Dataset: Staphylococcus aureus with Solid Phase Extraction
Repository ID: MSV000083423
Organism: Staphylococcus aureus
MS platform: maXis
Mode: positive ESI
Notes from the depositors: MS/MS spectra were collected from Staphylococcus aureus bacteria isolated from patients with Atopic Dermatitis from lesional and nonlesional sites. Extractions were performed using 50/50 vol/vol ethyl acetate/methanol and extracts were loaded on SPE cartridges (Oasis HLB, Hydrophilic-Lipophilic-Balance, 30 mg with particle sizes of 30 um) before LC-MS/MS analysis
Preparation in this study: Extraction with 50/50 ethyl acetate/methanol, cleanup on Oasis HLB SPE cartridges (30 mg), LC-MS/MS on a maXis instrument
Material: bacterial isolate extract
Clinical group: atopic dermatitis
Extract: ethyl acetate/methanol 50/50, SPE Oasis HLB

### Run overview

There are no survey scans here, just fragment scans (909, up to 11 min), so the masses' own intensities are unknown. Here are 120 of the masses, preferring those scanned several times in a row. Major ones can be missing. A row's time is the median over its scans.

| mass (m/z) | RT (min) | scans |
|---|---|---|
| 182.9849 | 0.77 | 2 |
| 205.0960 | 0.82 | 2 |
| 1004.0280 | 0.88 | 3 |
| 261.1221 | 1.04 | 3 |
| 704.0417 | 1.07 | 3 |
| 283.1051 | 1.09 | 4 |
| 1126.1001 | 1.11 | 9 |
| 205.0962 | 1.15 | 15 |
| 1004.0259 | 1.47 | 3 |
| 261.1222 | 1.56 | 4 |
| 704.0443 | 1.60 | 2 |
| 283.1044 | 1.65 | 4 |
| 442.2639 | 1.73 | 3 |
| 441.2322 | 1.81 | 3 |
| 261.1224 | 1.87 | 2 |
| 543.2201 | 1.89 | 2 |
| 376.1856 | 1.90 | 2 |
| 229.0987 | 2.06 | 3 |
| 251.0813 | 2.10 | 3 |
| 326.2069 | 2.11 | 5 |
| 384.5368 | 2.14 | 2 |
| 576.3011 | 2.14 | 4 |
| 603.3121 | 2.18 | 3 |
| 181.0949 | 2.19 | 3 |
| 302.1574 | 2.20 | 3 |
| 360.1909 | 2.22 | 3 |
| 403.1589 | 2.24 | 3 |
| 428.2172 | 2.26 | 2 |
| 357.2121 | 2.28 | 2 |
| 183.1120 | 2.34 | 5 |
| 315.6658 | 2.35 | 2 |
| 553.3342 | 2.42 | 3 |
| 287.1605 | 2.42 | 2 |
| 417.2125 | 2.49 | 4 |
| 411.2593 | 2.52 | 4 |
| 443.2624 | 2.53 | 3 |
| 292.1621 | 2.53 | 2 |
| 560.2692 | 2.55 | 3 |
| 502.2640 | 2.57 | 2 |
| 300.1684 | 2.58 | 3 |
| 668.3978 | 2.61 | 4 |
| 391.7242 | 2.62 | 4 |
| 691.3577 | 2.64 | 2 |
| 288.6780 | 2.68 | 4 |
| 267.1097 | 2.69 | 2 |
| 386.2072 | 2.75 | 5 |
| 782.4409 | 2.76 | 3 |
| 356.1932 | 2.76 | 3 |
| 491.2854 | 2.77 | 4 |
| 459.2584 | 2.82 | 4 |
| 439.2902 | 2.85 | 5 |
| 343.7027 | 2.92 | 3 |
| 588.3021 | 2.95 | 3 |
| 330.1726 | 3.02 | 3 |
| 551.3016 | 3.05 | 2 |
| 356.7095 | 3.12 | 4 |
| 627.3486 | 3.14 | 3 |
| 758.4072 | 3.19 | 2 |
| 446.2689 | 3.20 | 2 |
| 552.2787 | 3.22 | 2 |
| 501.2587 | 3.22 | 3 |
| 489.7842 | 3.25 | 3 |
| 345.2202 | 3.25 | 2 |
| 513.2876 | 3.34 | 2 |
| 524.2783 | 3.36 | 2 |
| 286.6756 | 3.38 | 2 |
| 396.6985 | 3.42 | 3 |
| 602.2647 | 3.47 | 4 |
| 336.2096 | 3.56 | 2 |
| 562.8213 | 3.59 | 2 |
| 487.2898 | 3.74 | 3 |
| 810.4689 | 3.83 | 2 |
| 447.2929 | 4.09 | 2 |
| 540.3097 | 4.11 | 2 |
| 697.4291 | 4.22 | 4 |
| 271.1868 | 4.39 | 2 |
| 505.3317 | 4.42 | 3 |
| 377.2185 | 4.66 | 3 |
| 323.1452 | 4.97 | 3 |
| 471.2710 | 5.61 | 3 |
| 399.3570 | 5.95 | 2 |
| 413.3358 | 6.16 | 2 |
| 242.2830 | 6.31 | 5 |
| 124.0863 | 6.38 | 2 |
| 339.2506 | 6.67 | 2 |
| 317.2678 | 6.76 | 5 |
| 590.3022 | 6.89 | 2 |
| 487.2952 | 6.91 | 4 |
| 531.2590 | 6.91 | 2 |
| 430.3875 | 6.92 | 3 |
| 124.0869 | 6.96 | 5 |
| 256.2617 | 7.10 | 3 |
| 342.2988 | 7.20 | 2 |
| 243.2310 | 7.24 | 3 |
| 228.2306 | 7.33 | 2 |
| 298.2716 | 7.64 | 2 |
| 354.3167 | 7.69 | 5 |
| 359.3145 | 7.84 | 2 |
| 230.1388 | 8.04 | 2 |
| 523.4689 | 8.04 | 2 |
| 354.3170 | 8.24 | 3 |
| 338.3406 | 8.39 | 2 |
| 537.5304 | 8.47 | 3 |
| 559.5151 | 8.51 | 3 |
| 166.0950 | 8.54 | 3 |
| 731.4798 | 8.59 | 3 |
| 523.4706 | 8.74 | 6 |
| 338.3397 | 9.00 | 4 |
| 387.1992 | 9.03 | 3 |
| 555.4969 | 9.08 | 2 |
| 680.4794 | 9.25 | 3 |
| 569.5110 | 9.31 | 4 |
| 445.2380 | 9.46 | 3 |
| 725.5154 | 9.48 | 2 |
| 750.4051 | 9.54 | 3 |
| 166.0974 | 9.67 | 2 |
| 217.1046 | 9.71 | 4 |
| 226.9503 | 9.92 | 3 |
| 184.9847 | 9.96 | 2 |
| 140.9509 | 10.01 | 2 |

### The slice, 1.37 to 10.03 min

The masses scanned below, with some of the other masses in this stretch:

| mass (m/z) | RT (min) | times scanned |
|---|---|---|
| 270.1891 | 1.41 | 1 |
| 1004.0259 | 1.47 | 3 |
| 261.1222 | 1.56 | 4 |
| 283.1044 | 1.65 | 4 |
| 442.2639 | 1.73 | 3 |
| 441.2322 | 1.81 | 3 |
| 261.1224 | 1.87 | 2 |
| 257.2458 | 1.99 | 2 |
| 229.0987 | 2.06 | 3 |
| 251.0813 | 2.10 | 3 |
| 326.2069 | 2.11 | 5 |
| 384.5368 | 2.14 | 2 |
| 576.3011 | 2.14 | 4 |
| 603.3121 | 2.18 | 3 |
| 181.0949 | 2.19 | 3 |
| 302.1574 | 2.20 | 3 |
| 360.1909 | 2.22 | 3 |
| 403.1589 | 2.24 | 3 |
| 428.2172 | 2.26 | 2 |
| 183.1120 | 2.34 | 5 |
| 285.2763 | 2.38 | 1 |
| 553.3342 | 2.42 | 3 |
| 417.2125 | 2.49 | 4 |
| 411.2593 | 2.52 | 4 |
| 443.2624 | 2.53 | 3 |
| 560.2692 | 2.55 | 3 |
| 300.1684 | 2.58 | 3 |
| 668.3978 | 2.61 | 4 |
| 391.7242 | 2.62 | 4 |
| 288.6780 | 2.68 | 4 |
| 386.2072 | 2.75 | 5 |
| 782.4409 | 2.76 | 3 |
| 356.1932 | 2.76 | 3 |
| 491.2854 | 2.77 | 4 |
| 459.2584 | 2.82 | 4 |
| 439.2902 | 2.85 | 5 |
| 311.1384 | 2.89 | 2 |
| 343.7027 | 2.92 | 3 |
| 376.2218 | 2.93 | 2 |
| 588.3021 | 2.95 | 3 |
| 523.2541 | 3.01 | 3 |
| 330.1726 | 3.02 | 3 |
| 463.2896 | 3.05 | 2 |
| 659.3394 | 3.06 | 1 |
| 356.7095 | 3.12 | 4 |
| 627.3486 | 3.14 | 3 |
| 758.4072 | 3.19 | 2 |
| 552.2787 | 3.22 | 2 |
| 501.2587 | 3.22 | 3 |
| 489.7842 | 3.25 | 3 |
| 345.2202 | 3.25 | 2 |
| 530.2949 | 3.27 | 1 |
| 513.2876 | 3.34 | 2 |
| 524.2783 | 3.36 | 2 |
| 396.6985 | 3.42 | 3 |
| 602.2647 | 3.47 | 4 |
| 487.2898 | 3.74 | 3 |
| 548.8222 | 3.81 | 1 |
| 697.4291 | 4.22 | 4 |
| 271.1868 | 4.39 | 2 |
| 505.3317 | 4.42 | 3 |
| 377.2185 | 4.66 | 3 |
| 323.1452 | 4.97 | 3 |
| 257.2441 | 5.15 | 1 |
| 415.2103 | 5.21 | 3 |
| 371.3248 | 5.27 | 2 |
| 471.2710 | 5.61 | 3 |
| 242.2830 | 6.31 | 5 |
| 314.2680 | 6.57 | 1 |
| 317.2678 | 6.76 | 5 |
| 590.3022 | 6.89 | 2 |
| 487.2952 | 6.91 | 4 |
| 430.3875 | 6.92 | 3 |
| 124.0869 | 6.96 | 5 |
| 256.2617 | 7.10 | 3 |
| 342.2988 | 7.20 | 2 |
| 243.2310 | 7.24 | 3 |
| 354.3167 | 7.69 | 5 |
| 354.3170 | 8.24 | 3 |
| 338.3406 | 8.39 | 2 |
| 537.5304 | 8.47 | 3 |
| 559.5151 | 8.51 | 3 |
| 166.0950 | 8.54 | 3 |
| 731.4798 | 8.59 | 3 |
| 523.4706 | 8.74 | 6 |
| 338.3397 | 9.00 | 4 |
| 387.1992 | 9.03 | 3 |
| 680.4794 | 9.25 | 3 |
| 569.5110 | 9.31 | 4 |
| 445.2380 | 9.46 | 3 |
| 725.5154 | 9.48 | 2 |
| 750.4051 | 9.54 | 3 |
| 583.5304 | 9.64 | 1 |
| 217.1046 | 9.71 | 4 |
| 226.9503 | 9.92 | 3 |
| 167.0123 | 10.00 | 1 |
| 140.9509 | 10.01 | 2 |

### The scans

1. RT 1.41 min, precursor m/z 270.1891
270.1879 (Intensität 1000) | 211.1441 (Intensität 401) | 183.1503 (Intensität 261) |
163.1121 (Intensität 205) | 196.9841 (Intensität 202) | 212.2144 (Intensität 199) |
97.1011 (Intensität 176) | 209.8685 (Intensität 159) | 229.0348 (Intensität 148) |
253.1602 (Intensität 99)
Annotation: Precursor loses NH3 to 253.1602. Fragments with one fitting formula: 97.1011 C7H13+.

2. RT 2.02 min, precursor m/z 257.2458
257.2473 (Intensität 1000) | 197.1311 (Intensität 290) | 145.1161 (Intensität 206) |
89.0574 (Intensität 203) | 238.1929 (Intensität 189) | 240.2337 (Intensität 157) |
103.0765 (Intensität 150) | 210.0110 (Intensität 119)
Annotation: Tentative composition C16H33O2+. This scan alone may not settle the call. Much of the strong signal is not assigned to this ion.

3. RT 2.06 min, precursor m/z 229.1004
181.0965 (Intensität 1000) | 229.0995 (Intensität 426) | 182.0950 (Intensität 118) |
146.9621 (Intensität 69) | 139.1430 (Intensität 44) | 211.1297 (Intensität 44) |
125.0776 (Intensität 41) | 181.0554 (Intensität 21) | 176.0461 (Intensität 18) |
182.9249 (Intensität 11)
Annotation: Ion C10H17N2O2S+, likely [M+H]+ of C10H16N2O2S; structure open. This scan alone may not settle the call.
Peaks:
  181.0965 C9H13N2O2+ (loss of CH4S)
  229.0995 C10H17N2O2S+ (precursor)
Ranked candidates for C10H16N2O2S [M+H]+:
  cyclo(methionylpropyl), CSCCC1NC(=O)C2CCCN2C1=O 0.26
  something else 0.74

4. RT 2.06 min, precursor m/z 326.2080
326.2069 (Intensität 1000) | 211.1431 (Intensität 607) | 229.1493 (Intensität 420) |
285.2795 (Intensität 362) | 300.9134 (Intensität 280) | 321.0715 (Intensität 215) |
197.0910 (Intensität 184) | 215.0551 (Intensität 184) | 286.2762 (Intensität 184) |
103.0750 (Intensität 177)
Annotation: Tentative composition C16H28N3O4+. This scan alone may not settle the call.

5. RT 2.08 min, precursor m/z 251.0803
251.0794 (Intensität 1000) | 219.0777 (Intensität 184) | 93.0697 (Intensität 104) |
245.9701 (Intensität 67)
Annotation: Appears at about the same time as scan 3, and together they fit one molecule, C10H16N2O2S, as [M+H]+ there and [M+Na]+ here. The ion is then C10H16N2NaO2S+.

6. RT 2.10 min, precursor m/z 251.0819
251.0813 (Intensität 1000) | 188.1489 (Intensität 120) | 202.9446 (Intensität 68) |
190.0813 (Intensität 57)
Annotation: Elutes with scan 3, and together they fit one molecule, C10H16N2O2S, as [M+H]+ there and [M+Na]+ here. The ion is then C10H16N2NaO2S+.

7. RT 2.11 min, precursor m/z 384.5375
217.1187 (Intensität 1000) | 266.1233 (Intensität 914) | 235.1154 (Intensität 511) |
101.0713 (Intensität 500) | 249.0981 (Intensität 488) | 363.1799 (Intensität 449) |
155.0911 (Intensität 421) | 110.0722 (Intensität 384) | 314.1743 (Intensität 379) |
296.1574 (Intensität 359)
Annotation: Fragments with one fitting formula: 101.0713 C4H9N2O+.

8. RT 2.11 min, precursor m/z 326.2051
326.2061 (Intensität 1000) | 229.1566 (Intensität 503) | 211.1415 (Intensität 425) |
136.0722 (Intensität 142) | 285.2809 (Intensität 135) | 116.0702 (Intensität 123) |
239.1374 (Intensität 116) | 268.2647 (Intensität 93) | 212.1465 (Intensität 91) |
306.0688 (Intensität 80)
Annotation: Tentative composition C16H28N3O4+.
Peaks:
  116.0702 C5H10NO2+
  136.0722 C3H10N3O3+ (loss of C13H18O)
  211.1415 C11H19N2O2+ (loss of C5H9NO2)
  239.1374 C12H19N2O3+ (loss of C4H9NO)
  326.2061 C16H28N3O4+ (precursor)
Ranked candidates for C16H27N3O4 [M+H]+:
  CC(C)C(NC(=O)C1CCN(C(=O)C2CCCN2)CC1)C(=O)O 0.46
  something else 0.54

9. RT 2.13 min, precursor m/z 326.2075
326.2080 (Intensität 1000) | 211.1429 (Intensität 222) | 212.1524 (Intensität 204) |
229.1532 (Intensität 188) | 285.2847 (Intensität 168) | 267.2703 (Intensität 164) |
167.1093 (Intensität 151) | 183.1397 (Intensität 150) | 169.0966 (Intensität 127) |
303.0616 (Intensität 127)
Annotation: Tentative composition C16H28N3O4+. This scan alone may not settle the call.

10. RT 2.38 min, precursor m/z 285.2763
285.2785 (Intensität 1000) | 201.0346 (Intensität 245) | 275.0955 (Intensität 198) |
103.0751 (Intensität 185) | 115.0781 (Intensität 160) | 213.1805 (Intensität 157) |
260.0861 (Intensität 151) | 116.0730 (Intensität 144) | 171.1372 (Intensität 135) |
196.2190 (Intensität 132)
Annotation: Tentative composition C18H37O2+. This scan alone may not settle the call.

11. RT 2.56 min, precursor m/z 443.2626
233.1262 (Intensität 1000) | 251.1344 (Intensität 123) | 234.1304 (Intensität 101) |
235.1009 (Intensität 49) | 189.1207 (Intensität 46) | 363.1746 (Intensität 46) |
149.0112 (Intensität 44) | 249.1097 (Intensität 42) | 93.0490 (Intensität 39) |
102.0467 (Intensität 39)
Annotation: The ion is C22H36N4NaO4+.
Peaks:
  189.1207 C8H17N2O3+
  251.1344 C11H20N2NaO3+ (loss of C11H16N2O)

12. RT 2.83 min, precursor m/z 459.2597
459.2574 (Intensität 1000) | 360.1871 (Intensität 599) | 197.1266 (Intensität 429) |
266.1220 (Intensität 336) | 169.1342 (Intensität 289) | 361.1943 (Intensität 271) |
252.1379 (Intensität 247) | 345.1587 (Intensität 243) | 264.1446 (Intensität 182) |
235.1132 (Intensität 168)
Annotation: Ion C24H35N4O5+, likely [M+H]+ of C24H34N4O5; structure open. Likely class: Polypeptides. This scan alone may not settle the call.
Peaks:
  169.1342 C9H17N2O+
  197.1266 C10H17N2O2+
  235.1132 C17H15O+
  252.1379 C17H18NO+
  345.1587 C22H21N2O2+
  360.1871 C19H26N3O4+ (loss of C5H9NO)
  459.2574 C24H35N4O5+ (precursor)
Ranked candidates for C24H34N4O5 [M+H]+:
  CC(C)C(N)C(=O)N1CCCC1C(=O)N1CCCC1C(=O)NC(Cc1ccccc1)C(=O)O (in silico) 0.19
  something else 0.81

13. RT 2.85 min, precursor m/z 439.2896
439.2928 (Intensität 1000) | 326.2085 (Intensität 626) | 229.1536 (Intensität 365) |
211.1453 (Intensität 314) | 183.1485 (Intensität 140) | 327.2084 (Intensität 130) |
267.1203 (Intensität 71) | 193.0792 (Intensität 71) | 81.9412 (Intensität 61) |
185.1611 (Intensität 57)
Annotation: Ion C22H39N4O5+, likely [M+H]+ of C22H38N4O5; structure open. Likely class: Polypeptides. This scan alone may not settle the call.
Peaks:
  183.1485 C10H19N2O+
  193.0792 C6H13N2O5+
  229.1536 C11H21N2O3+
  267.1203 C14H19O5+ (loss of C8H20N4)
  327.2084 C20H27N2O2+
  439.2928 C22H39N4O5+ (precursor)

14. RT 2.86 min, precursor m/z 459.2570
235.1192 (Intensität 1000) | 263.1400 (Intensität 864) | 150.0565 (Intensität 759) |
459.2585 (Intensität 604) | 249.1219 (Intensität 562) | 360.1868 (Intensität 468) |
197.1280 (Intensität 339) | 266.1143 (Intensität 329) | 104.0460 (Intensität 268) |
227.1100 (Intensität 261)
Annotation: Tentative composition C24H35N4O5+. This scan alone may not settle the call.
Peaks:
  197.1280 C10H17N2O2+
  235.1192 C11H15N4O2+
  249.1219 C13H17N2O3+
  360.1868 C19H26N3O4+ (loss of C5H9NO)
  459.2585 C24H35N4O5+ (precursor)

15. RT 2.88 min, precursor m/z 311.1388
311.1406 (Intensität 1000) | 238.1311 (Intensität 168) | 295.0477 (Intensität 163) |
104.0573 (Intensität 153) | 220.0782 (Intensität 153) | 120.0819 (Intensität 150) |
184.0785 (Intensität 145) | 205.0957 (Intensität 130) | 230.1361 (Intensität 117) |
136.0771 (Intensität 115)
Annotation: Tentative composition C18H19N2O3+. This scan alone may not settle the call.

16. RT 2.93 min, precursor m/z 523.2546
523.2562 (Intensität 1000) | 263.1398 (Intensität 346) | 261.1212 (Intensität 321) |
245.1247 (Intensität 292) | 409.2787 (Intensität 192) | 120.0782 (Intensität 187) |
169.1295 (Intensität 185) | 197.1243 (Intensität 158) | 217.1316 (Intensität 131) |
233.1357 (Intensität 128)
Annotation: Tentative composition C28H35N4O6+.
Peaks:
  197.1243 C5H17N4O4+
  217.1316 C13H17N2O+
  233.1357 C11H21O5+
  523.2562 C28H35N4O6+ (precursor)
Ranked candidates for C28H34N4O6 [M+H]+:
  NC(Cc1ccccc1)C(=O)N1CCCC1C(=O)NC(Cc1ccc(O)cc1)C(=O)N1CCC(O)C1C=O 0.20
  something else 0.80

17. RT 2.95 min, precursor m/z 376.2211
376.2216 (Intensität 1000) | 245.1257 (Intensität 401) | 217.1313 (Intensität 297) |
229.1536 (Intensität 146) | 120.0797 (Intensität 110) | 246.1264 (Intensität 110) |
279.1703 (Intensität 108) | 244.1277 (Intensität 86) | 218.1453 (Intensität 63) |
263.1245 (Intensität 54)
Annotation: Ion C20H30N3O4+, likely [M+H]+ of C20H29N3O4; structure open.
Peaks:
  120.0797 C8H10N+
  217.1313 C13H17N2O+ (loss of C7H13NO3)
  229.1536 C11H21N2O3+ (loss of C9H9NO)
  244.1277 C10H18N3O4+ (loss of C10H12)
  245.1257 C14H17N2O2+ (loss of C6H13NO2)
  263.1245 C15H19O4+ (loss of C5H11N3)
  279.1703 C15H23N2O3+ (loss of C5H7NO)
  376.2216 C20H30N3O4+ (precursor)

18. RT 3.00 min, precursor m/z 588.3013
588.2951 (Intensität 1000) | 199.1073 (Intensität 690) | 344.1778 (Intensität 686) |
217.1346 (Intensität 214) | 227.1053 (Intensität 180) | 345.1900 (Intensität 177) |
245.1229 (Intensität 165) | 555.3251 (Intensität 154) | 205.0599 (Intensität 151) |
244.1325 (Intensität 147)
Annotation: Ion C29H42N5O8+, likely [M+H]+ of C29H41N5O8; structure open. This scan alone may not settle the call.
Peaks:
  199.1073 C9H15N2O3+
  205.0599 C10H9N2O3+
  217.1346 C13H17N2O+
  227.1053 C15H15O2+
  244.1325 C15H18NO2+
  245.1229 C9H17N4O4+
  588.2951 C29H42N5O8+ (precursor)

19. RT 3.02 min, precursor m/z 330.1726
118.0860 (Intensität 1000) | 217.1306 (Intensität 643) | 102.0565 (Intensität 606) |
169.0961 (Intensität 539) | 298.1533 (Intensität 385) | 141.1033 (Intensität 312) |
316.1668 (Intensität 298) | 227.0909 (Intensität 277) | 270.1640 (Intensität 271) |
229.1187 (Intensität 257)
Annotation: Fragments with one fitting formula: 141.1033 C7H13N2O+, 118.0860 C5H12NO2+.

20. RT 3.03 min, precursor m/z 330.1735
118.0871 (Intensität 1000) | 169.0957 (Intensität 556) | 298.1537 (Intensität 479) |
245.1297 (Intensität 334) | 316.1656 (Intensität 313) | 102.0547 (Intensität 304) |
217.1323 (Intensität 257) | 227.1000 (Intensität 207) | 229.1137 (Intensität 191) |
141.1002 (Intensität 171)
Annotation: Fragments with one fitting formula: 118.0871 C5H12NO2+, 102.0547 C4H8NO2+.

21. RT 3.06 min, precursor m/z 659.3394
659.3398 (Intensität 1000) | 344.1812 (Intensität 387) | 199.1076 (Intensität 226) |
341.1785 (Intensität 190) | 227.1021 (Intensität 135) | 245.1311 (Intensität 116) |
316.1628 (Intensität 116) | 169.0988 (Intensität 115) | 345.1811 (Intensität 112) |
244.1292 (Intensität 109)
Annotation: Ion C32H47N6O9+, likely [M+H]+ of C32H46N6O9; structure open. Likely class: Carboxylic acids and derivatives. This scan alone may not settle the call.
Peaks:
  169.0988 C13H13+
  199.1076 C9H15N2O3+
  244.1292 C10H18N3O4+
  245.1311 C19H17+
  659.3398 C32H47N6O9+ (precursor)
Ranked candidates for C32H46N6O9 [M+H]+:
  CC(N)C(=O)N1CCCC1C(=O)NC(Cc1ccccc1)C(=O)N1CCCC1C(=O)NC(CCC(=O)O)C(=O)NC(C(=O)O)C(C)C (in silico) 0.21
  something else 0.79

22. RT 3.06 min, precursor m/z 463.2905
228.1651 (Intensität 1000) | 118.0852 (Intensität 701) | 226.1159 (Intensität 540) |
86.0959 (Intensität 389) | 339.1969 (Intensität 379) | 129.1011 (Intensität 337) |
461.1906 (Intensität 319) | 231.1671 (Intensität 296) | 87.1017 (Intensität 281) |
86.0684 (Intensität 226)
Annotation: Fragments with one fitting formula: 118.0852 C5H12NO2+, 86.0959 C5H12N+. Possible markers: 86.0959 (leucine or isoleucine immonium).

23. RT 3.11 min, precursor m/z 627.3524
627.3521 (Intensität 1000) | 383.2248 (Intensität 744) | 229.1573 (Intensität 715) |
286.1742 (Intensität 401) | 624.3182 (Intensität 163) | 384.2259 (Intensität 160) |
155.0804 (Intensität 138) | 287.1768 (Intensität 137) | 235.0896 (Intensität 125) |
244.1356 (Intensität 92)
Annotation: Tentative composition C32H47N6O7+. This scan alone may not settle the call.
Peaks:
  155.0804 C7H11N2O2+
  229.1573 C16H21O+
  235.0896 C8H15N2O6+
  627.3521 C32H47N6O7+ (precursor)
Ranked candidates for C32H46N6O7 [M+H]+:
  Isoleucine, L-prolyl-phenylalanyl-prolylglycyl-prolyl-, CCC(C)C(NC(=O)C1CCCN1C(=O)CNC(=O)C1CCCN1C(=O)C(Cc1ccccc1)NC(=O)C1CCCN1)C(=O)O 0.27
  something else 0.73

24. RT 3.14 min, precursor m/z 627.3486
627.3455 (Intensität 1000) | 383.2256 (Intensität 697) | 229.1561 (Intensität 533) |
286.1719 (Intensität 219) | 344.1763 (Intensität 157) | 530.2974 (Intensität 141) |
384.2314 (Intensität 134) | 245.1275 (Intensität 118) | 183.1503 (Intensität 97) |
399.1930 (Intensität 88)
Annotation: Tentative composition C32H47N6O7+.
Peaks:
  183.1503 C10H19N2O+
  245.1275 C14H17N2O2+
  530.2974 C27H40N5O6+ (loss of C5H7NO)
  627.3455 C32H47N6O7+ (precursor)
Ranked candidates for C32H46N6O7 [M+H]+:
  Isoleucine, L-prolyl-phenylalanyl-prolylglycyl-prolyl-, CCC(C)C(NC(=O)C1CCCN1C(=O)CNC(=O)C1CCCN1C(=O)C(Cc1ccccc1)NC(=O)C1CCCN1)C(=O)O 0.38
  something else 0.62

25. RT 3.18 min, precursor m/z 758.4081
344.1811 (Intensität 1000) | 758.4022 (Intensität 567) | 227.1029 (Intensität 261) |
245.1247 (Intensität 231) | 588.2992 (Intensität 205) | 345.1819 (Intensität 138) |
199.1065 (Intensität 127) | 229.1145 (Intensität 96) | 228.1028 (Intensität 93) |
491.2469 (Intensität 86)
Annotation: Ion C37H56N7O10+, likely [M+H]+ of C37H55N7O10; structure open. Likely class: Carboxylic acids and derivatives.
Peaks:
  199.1065 C9H15N2O3+
  229.1145 C5H17N4O6+
  758.4022 C37H56N7O10+ (precursor)
Ranked candidates for C37H55N7O10 [M+H]+:
  CC(NC(=O)C(N)C(C)C)C(=O)N1CCCC1C(=O)NC(Cc1ccccc1)C(=O)N1CCCC1C(=O)NC(CCC(=O)O)C(=O)NC(C(=O)O)C(C)C (in silico) 0.22
  something else 0.78

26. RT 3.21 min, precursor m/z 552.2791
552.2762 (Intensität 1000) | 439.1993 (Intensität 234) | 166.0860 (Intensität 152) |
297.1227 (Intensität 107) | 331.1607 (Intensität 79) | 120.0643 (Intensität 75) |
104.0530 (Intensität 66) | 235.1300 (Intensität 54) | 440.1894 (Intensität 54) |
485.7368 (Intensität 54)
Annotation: Ion C27H39N5NaO6+, likely [M+Na]+ of C27H39N5O6; structure open. This scan alone may not settle the call.
Peaks:
  120.0643 C4H10NO3+
  166.0860 C9H12NO2+
  552.2762 C27H39N5NaO6+ (precursor)
Ranked candidates for C27H39N5O6 [M+Na]+:
  CCC(C)C(NC(=O)C1CCCN1C(=O)C(Cc1ccccc1)NC(=O)C1CCCN1C(=O)CN)C(=O)O 0.39
  CC(C)CC(NC(=O)C1CCCN1C(=O)C(Cc1ccccc1)NC(=O)C1CCCN1C(=O)CN)C(=O)O 0.09
  something else 0.52

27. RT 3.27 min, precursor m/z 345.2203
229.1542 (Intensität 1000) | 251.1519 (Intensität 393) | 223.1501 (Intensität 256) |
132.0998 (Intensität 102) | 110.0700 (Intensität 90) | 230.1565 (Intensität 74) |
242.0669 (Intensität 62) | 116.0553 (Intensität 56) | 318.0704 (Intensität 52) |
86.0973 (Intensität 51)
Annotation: Fragments with one fitting formula: 86.0973 C5H12N+. Tentative formulas, best first: C17H33N2O3S+, score 0.27.

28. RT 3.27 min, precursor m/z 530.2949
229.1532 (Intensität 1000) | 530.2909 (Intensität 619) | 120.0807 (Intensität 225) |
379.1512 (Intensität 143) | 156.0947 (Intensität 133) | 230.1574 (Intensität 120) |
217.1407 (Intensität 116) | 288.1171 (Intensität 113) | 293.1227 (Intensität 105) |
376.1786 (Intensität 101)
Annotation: Comes out with scan 26, and the two masses fit one molecule, C27H39N5O6, as [M+Na]+ there and [M+H]+ here. Tentatively CCC(C)C(NC(=O)C1CCCN1C(=O)CNC(=O)C1CCCN1C(=O)C(N)Cc1ccccc1)C(=O)O or a related isomer (C27H39N5O6, [M+H]+). Likely class: Polypeptides. This scan alone may not settle the call.
Peaks:
  120.0807 C8H10N+
  229.1532 C11H21N2O3+
  288.1171 C11H18N3O6+
  293.1227 C13H17N4O4+
  530.2909 C27H40N5O6+ (precursor)
Ranked candidates for C27H39N5O6 [M+H]+:
  CCC(C)C(NC(=O)C1CCCN1C(=O)CNC(=O)C1CCCN1C(=O)C(N)Cc1ccccc1)C(=O)O 0.33
  CC(C)CC(NC(=O)C1CCCN1C(=O)CNC(=O)C1CCCN1C(=O)C(N)Cc1ccccc1)C(=O)O (in silico) 0.07
  CCC(C)C(NC(=O)C1CCCN1C(=O)C(Cc1ccccc1)NC(=O)C1CCCN1C(=O)CN)C(=O)O 0.03
  something else 0.57

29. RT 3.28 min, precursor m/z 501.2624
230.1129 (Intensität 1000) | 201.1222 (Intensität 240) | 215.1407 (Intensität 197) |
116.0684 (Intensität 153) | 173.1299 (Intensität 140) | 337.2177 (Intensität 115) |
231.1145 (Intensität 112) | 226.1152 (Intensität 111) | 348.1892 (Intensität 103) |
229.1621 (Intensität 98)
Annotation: Fragments with one fitting formula: 116.0684 C5H10NO2+.

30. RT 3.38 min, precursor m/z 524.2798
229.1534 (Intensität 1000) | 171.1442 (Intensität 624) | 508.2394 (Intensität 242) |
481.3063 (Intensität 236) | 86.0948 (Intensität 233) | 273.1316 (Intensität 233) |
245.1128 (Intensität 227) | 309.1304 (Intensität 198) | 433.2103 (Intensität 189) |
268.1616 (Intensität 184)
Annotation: Fragments with one fitting formula: 86.0948 C5H12N+. Possible markers: 86.0948 (leucine or isoleucine immonium).

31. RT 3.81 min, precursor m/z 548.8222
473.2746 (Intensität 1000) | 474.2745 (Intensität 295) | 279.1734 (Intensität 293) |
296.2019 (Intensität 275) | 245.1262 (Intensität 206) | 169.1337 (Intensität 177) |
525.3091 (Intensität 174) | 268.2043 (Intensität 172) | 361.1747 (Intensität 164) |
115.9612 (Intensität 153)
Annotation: No confident match or formula.

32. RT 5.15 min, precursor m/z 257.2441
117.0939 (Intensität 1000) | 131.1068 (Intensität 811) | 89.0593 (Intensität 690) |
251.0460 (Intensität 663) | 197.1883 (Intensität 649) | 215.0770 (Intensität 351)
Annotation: Tentative composition C16H33O2+. This scan alone may not settle the call.
Peaks:
  131.1068 C7H15O2+ (loss of C9H18)
  197.1883 C13H25O+ (loss of C3H8O)

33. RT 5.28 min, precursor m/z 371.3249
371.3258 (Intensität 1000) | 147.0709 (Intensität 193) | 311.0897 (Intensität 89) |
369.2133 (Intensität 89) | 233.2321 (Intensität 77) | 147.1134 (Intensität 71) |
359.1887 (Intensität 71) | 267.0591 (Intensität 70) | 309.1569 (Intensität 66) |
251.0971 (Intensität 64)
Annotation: The ion is C21H43N2O3+. This scan alone may not settle the call.

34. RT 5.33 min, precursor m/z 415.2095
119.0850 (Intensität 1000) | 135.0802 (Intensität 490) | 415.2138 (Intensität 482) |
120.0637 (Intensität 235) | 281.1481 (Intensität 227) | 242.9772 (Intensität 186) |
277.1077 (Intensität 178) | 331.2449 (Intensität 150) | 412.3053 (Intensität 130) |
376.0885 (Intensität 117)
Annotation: Tentatively Dimethyldibenzylidene sorbitol, Cc1ccc(C2OC3COC(c4ccc(C)c(C)c4)OC3C(C(O)CO)O2)cc1C or a related isomer (C24H30O6, [M+H]+).
Peaks:
  119.0850 C9H11+
  135.0802 C9H11O+
  277.1077 C15H17O5+ (loss of C9H14O)
  415.2138 C24H31O6+ (precursor)
Ranked candidates:
  Dimethyldibenzylidene sorbitol, Cc1ccc(C2OC3COC(c4ccc(C)c(C)c4)OC3C(C(O)CO)O2)cc1C as [M+H]+ 0.30
  CCc1ccc(C2OC3COC(c4ccc(CC)cc4)OC3C(C(O)CO)O2)cc1 as [M+H]+ 0.09
  Schizandrin, COc1cc2c(c(OC)c1OC)-c1c(cc(OC)c(OC)c1OC)CC(C)(O)C(C)C2 as [M+H-H2O]+ 0.03
  something else 0.58

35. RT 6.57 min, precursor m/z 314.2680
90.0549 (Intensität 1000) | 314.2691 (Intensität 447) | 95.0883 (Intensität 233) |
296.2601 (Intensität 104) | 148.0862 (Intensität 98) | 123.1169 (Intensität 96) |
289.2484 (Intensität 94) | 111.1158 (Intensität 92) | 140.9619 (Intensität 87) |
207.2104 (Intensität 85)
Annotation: Ion C18H36NO3+, likely [M+H]+ of C18H35NO3; structure open. Likely class: Carboxylic acids and derivatives.
Peaks:
  90.0549 C3H8NO2+
  111.1158 C8H15+
  123.1169 C9H15+ (loss of C9H21NO3)
  207.2104 C15H27+ (loss of C3H9NO3)
  296.2601 C18H34NO2+ (loss of H2O)
  314.2691 C18H36NO3+ (precursor)
Ranked candidates for C18H35NO3 [M+H]+:
  2-(pentadecanoylamino)propanoic acid, CCCCCCCCCCCCCCC(=O)NC(C)C(=O)O 0.09
  something else 0.91

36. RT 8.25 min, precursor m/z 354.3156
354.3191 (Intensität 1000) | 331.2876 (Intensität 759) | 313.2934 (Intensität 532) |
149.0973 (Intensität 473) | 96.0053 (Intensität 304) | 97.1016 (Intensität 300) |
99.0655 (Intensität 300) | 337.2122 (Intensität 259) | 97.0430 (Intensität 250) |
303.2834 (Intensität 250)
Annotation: Fragments with one fitting formula: 97.1016 C7H13+.

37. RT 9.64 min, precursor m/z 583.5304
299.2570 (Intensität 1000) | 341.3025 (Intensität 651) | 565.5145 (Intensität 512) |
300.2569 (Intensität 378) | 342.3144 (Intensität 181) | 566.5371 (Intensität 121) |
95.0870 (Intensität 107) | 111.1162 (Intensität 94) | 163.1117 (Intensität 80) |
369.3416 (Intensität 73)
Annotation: Tentative composition C36H71O5+.
Peaks:
  95.0870 C7H11+
  111.1162 C8H15+
  163.1117 C11H15O+
  299.2570 C18H35O3+
  341.3025 C21H41O3+
  565.5145 C36H69O4+ (loss of H2O)

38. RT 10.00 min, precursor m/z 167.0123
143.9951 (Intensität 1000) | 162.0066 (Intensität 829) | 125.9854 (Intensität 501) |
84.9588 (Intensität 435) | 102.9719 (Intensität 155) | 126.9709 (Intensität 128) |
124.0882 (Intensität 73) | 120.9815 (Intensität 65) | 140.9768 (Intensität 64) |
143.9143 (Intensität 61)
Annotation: Likely calcium adduct ion: CaC5H7N2O2+.

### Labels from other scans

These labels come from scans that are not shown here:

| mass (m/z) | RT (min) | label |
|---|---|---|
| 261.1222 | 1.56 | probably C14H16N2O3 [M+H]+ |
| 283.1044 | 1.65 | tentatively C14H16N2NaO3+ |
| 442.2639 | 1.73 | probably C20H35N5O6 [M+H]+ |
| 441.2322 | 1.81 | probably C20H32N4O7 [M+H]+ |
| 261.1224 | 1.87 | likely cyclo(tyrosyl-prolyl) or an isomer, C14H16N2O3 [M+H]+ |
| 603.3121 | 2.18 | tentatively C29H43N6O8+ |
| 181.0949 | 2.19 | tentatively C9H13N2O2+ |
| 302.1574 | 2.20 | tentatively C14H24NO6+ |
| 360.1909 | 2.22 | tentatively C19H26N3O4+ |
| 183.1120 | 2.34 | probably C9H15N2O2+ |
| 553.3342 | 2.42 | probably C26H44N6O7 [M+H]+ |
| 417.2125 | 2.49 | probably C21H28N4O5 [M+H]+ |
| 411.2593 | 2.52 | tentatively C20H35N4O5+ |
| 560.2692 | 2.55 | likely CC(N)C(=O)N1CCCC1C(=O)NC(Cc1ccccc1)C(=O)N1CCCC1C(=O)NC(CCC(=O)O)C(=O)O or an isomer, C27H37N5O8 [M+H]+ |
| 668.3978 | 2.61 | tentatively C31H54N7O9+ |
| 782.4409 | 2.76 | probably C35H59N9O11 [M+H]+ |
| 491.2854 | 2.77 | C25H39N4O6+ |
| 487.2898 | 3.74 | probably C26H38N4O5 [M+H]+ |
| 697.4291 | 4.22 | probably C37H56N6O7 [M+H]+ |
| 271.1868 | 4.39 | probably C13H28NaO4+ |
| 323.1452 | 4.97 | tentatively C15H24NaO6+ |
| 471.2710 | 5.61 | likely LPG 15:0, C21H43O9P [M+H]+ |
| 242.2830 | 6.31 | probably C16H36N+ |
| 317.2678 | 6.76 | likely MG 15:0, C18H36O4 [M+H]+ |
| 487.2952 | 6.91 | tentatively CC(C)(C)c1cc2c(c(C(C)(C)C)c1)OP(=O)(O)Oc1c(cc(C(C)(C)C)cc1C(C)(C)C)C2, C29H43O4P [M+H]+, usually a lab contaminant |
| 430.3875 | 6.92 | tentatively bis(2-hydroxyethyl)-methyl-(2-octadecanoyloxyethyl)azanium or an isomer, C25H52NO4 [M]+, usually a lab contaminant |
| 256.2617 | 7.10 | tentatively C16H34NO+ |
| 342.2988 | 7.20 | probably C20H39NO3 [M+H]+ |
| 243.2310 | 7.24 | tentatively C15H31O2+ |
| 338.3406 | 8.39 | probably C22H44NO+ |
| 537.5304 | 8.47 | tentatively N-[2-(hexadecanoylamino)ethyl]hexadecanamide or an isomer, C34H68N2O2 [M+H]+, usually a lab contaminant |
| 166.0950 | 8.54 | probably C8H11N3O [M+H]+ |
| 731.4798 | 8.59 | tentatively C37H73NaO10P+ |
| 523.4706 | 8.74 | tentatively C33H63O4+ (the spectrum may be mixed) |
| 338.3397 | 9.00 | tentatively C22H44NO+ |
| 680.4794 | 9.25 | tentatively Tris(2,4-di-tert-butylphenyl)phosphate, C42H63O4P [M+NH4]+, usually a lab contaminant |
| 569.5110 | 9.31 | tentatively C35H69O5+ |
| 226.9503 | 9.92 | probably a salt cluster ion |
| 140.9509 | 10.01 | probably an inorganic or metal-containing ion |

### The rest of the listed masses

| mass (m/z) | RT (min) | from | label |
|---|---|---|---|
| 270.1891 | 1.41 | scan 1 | no label |
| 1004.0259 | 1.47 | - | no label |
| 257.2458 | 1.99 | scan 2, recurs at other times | tentatively C16H33O2+ (the spectrum may be mixed) (perhaps background, or a peak's tail) |
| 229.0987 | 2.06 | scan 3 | probably C10H16N2O2S [M+H]+ |
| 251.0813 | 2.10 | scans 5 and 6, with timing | probably [M+Na]+ of the molecule that gives 229.0987 (C10H16N2O2S) |
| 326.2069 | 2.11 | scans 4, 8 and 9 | tentatively C16H28N3O4+ |
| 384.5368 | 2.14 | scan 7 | no label |
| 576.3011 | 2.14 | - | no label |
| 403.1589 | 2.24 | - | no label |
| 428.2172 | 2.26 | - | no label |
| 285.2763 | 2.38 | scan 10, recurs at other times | tentatively C18H37O2+ (perhaps background, or a peak's tail) |
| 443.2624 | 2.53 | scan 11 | C22H36N4NaO4+ |
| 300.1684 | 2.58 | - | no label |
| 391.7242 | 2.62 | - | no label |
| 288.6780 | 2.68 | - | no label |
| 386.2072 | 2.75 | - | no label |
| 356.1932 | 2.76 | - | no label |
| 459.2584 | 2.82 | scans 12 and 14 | probably C24H34N4O5 [M+H]+ |
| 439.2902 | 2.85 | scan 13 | probably C22H38N4O5 [M+H]+ |
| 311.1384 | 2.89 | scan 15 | tentatively C18H19N2O3+ |
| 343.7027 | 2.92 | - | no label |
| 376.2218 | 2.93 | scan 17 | probably C20H29N3O4 [M+H]+ |
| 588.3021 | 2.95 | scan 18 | probably C29H41N5O8 [M+H]+ |
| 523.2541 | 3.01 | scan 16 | tentatively C28H35N4O6+ |
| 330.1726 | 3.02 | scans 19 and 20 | no label |
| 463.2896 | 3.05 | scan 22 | no label |
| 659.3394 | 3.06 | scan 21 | probably C32H46N6O9 [M+H]+ |
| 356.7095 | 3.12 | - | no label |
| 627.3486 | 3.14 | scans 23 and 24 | tentatively C32H47N6O7+ |
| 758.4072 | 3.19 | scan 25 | probably C37H55N7O10 [M+H]+ |
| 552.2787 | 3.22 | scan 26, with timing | probably [M+Na]+ of the molecule that gives 530.2949 (C27H39N5O6) |
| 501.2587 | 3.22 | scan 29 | no label |
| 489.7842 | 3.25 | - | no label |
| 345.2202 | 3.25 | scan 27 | no label |
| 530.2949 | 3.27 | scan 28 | tentatively CCC(C)C(NC(=O)C1CCCN1C(=O)CNC(=O)C1CCCN1C(=O)C(N)Cc1ccccc1)C(=O)O or an isomer, C27H39N5O6 [M+H]+ |
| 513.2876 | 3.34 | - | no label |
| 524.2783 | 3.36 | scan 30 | no label |
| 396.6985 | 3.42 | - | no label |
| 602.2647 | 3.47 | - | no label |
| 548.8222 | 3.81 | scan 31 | no label |
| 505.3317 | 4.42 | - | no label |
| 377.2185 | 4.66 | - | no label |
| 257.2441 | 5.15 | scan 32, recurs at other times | tentatively C16H33O2+ (perhaps background, or a peak's tail) |
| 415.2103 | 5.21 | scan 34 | tentatively Dimethyldibenzylidene sorbitol or an isomer, C24H30O6 [M+H]+ |
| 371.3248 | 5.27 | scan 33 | probably C21H43N2O3+ |
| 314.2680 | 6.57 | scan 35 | probably C18H35NO3 [M+H]+ |
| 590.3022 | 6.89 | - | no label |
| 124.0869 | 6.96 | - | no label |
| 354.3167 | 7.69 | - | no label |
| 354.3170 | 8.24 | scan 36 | no label |
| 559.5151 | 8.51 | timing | probably [M+Na]+ of the molecule that gives 537.5304 (tentatively N-[2-(hexadecanoylamino)ethyl]hexadecanamide or an isomer), usually a lab contaminant |
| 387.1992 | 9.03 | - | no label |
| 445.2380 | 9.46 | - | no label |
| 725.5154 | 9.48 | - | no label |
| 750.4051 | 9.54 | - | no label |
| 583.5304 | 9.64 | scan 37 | tentatively C36H71O5+ |
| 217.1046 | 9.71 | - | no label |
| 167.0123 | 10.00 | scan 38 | probably a calcium adduct ion |

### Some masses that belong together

- At 2.06 min, 2 masses probably come from one molecule, C10H16N2O2S: 229.0987 [M+H]+ and 251.0813 [M+Na]+.
- At 3.27 min, 2 masses probably come from one molecule, tentatively CCC(C)C(NC(=O)C1CCCN1C(=O)CNC(=O)C1CCCN1C(=O)C(N)Cc1ccccc1)C(=O)O or an isomer (C27H39N5O6): 530.2949 [M+H]+ and 552.2787 [M+Na]+.
- At 8.47 min, 2 masses probably come from one molecule, tentatively N-[2-(hexadecanoylamino)ethyl]hexadecanamide or an isomer (C34H68N2O2), usually a lab contaminant: 537.5304 [M+H]+ and 559.5151 [M+Na]+.